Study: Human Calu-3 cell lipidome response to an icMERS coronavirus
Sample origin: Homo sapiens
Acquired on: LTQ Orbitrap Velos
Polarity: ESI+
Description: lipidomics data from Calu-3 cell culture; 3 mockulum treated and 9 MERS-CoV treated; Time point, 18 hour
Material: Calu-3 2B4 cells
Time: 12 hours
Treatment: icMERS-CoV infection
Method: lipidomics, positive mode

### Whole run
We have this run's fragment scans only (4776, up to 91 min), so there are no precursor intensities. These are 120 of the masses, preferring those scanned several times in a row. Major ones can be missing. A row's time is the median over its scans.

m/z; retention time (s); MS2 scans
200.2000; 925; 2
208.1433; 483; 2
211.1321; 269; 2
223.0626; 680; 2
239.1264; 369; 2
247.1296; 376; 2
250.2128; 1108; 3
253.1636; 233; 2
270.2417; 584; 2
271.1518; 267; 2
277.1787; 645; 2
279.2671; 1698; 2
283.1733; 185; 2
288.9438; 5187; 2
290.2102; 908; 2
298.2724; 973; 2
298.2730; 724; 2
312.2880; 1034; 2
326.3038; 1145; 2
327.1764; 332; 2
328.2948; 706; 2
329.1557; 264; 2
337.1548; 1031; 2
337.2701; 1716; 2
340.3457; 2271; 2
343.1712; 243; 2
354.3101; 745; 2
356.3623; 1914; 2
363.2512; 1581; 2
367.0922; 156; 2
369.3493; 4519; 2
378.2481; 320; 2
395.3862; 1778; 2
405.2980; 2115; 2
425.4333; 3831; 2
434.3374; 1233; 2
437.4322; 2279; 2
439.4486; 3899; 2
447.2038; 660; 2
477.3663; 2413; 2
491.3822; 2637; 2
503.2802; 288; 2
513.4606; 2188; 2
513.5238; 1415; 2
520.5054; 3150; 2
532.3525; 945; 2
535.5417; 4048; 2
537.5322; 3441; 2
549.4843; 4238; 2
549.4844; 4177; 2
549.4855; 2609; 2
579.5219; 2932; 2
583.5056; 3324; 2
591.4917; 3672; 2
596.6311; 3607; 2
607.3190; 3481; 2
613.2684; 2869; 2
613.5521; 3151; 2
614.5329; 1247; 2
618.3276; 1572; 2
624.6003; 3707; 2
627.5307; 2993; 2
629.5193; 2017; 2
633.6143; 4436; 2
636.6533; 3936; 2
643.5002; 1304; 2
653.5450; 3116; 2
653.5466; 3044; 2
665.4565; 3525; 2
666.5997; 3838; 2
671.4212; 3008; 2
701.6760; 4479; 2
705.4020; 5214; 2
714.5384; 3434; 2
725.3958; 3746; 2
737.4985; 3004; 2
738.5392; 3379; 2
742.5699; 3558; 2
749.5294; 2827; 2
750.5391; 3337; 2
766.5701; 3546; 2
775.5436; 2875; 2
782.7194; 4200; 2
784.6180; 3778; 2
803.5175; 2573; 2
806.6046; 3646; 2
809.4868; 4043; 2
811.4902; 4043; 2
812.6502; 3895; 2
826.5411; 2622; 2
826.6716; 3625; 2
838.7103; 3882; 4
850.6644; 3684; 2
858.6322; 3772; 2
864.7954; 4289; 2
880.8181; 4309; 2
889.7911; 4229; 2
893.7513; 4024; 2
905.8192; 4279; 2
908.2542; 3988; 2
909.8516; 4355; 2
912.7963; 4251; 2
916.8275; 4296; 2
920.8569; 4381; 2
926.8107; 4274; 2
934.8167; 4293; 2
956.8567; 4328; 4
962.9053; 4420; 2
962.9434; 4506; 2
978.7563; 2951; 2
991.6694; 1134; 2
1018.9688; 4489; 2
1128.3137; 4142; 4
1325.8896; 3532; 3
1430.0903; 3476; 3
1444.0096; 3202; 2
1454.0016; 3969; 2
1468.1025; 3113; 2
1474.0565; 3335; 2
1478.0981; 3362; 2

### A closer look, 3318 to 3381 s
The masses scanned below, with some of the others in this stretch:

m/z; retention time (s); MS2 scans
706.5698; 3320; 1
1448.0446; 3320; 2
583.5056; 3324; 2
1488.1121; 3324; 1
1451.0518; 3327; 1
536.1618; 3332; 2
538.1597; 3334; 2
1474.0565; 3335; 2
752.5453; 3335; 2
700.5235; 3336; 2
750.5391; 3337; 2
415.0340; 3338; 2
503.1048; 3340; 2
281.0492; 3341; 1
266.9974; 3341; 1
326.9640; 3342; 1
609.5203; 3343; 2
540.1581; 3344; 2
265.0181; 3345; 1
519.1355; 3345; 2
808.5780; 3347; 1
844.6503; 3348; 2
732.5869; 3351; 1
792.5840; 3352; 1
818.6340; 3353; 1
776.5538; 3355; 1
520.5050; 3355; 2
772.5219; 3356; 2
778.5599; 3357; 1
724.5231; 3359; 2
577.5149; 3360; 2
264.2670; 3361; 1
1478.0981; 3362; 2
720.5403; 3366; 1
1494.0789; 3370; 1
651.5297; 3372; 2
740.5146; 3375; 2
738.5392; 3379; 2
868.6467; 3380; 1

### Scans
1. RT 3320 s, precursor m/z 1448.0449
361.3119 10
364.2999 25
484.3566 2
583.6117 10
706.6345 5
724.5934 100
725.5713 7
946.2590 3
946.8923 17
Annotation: Ion formula probably C82H149N2O14P2+. Another ion of the same compound would help confirm this. Some main peaks are unassigned, so the spectrum may be mixed.

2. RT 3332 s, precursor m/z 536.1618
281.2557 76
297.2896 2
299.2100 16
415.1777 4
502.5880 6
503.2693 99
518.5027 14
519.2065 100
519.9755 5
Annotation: Likely siloxane background ion. A better scan would help confirm this.

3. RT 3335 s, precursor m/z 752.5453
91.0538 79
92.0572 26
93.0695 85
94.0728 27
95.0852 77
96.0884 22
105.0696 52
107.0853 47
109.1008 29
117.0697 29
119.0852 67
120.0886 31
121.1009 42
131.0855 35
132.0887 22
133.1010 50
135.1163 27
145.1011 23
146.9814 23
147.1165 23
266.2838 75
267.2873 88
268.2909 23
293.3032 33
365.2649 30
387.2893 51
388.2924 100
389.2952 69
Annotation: By mass alone: 147.1165 C11H15+, 145.1011 C11H13+, 135.1163 C10H15+, 133.1010 C10H13+, 131.0855 C10H11+, 121.1009 C9H13+, 119.0852 C9H11+, 117.0697 C9H9+, 109.1008 C8H13+, 107.0853 C8H11+, 105.0696 C8H9+, 95.0852 C7H11+, 93.0695 C7H9+, 91.0538 C7H7+. Often a marker: 91.0538 (benzyl or tropylium); isomers are possible. No confident formula. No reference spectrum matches.

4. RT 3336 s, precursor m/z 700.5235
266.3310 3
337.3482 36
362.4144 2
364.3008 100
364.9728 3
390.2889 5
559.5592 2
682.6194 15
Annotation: Ion formula probably C39H75NO7P+. Class: Glycerophospholipids. A better scan would help confirm this.
Peak assignments:
  364.3008 C26H38N+

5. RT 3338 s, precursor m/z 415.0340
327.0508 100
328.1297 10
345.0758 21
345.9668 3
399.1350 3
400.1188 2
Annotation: Likely inorganic or metal-containing ion. A better scan would help confirm this.

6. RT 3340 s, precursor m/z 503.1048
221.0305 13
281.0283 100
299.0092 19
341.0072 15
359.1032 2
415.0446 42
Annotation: Likely siloxane background ion. A better scan would help confirm this.

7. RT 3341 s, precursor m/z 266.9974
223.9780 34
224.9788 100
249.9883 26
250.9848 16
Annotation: Likely inorganic or metal-containing ion.

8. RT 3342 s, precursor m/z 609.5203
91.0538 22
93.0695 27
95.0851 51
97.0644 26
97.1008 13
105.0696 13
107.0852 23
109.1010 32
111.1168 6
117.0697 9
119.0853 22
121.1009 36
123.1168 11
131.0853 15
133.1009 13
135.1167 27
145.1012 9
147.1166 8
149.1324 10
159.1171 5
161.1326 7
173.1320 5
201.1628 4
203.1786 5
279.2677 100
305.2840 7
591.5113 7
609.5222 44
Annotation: C41H69O3+ fits the precursor's mass; [M+H]+ of C41H68O3. Structure not assigned.
Peak assignments:
  91.0538 C7H7+
  93.0695 C7H9+
  95.0851 C7H11+
  97.0644 C6H9O+
  97.1008 C7H13+
  105.0696 C8H9+
  107.0852 C8H11+
  109.1010 C8H13+
  111.1168 C8H15+
  117.0697 C9H9+
  119.0853 C9H11+
  121.1009 C9H13+
  123.1168 C9H15+
  131.0853 C10H11+
  133.1009 C10H13+
  135.1167 C10H15+
  145.1012 C11H13+
  147.1166 C11H15+
  149.1324 C11H17+
  159.1171 C12H15+
  161.1326 C12H17+
  173.1320 C13H17+
  201.1628 C15H21+
  203.1786 C15H23+
  279.2677 C19H35O+
  305.2840 C21H37O+
  591.5113 C41H67O2+
  609.5222 precursor

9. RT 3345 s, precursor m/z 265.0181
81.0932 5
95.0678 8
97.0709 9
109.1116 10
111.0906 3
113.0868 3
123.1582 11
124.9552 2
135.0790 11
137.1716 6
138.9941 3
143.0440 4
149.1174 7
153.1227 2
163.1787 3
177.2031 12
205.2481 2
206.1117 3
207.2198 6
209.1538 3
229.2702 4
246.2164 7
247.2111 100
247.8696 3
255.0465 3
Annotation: Likely inorganic or metal-containing ion. A better scan would help confirm this.

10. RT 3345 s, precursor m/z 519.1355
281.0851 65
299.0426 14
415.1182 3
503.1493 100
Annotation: Likely siloxane background ion. A better scan would help confirm this.

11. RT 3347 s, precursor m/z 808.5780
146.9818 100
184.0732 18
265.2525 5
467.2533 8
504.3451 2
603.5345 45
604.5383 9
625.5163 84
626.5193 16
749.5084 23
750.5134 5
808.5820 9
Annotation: The ion is C44H84NNaO8P+. Class: Glycerophospholipids.
Peak assignments:
  146.9818 C2H5NaO4P+
  265.2525 C18H33O+
  467.2533 C23H41NaO6P+
  603.5345 C39H71O4+
  749.5084 C41H75NaO8P+
  808.5820 precursor

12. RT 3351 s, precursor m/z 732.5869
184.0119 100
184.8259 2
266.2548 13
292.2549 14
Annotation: Ion formula probably C41H83NO7P+. A better scan would help confirm this.

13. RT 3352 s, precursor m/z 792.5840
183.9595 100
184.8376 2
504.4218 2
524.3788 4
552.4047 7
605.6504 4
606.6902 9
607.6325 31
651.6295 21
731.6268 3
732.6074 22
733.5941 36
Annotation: Ion formula probably C46H83NO7P+. A better scan would help confirm this. Some main peaks are unassigned, so the spectrum may be mixed.

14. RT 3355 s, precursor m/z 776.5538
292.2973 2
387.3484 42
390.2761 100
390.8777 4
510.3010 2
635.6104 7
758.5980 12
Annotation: Likely the lipid PE O-40:7 (C45H78NO7P, [M+H]+).
Peak assignments:
  387.3484 C26H45NO+•
  390.2761 C20H41NO4P+

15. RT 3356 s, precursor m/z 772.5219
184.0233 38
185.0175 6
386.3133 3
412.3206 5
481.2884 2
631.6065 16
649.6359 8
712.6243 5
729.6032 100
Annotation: Ion formula probably C45H75NO7P+. Some main peaks are unassigned, so the spectrum may be mixed.

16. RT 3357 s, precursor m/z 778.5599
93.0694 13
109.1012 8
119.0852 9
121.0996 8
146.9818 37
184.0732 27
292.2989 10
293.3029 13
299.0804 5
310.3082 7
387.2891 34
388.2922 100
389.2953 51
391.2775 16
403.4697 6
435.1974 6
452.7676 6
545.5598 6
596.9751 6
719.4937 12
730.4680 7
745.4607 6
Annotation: By mass alone: 119.0852 C9H11+, 109.1012 C8H13+, 93.0694 C7H9+. No confident formula. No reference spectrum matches.

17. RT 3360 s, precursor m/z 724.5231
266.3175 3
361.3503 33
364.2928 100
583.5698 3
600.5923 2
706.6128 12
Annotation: The ion is C41H75NO7P+. A better scan would help confirm this. Some main peaks are unassigned, so the spectrum may be mixed.

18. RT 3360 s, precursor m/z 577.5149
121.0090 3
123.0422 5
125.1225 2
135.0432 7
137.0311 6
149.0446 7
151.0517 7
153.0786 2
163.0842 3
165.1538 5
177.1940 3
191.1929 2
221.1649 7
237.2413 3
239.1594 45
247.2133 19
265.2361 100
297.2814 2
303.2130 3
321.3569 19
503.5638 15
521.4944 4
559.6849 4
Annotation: The ion is C37H69O4+. A better scan would help confirm this. Some main peaks are unassigned, so the spectrum may be mixed.

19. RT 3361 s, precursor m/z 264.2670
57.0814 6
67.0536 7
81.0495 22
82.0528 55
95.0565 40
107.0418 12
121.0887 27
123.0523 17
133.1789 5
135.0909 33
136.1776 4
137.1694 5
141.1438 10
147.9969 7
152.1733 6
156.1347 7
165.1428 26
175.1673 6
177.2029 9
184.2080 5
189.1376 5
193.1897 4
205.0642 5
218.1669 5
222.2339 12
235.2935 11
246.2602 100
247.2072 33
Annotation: Ion formula probably C18H34N+. Another ion of the same compound would help confirm this. Some main peaks are unassigned, so the spectrum may be mixed.

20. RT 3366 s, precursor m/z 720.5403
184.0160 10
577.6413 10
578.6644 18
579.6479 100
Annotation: Ion formula probably C39H77NO8P+. What was isolated is the M+2 isotope of that ion.

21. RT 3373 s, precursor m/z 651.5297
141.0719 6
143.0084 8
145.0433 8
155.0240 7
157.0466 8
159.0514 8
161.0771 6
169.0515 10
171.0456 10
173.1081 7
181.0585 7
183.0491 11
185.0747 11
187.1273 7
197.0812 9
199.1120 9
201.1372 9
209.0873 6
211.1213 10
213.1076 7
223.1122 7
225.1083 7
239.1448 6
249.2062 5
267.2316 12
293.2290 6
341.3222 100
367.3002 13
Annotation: The ion is C43H71O4+. A better scan would help confirm this.

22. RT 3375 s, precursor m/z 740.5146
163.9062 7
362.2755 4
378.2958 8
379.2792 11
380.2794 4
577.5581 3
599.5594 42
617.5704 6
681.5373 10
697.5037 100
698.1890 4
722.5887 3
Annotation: The ion is C39H76NNaO8P+. A better scan would help confirm this.

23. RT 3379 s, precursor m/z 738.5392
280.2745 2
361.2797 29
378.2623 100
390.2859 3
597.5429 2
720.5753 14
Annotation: Ion formula probably C42H77NO7P+. A better scan would help confirm this.
Peak assignments:
  378.2623 C22H36NO4+

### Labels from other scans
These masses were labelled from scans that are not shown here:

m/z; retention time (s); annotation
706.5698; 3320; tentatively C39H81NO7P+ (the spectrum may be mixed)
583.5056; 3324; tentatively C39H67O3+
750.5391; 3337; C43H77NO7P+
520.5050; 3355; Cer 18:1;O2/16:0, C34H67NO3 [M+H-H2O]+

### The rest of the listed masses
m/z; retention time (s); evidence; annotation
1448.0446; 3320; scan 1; tentatively C82H149N2O14P2+ (the spectrum may be mixed)
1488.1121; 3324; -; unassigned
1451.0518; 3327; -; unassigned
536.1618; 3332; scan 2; probably a siloxane background ion
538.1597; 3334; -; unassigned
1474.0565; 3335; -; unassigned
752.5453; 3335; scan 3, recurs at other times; unassigned (perhaps background, or a peak's tail)
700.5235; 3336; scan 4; tentatively C39H75NO7P+
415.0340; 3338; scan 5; probably an inorganic or metal-containing ion
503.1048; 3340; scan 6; probably a siloxane background ion
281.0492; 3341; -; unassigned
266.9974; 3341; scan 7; probably an inorganic or metal-containing ion
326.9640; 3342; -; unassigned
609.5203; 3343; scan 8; probably C41H68O3 [M+H]+
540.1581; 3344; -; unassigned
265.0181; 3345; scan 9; probably an inorganic or metal-containing ion
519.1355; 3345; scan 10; probably a siloxane background ion
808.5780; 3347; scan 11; C44H84NNaO8P+
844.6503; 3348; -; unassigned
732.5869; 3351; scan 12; tentatively C41H83NO7P+
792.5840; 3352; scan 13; tentatively C46H83NO7P+ (the spectrum may be mixed)
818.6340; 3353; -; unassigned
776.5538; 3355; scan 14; likely PE O-40:7, C45H78NO7P [M+H]+
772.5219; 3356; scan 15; tentatively C45H75NO7P+ (the spectrum may be mixed)
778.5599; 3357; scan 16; unassigned
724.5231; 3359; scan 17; probably C41H75NO7P+ (the spectrum may be mixed)
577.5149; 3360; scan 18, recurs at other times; probably C37H69O4+ (the spectrum may be mixed) (perhaps background, or a peak's tail)
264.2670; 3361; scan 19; tentatively C18H34N+ (the spectrum may be mixed)
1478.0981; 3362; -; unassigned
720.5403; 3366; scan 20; perhaps an isotope peak of C39H77NO8P+
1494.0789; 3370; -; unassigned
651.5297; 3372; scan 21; probably C43H71O4+
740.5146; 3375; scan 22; probably C39H76NNaO8P+
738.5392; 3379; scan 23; tentatively C42H77NO7P+
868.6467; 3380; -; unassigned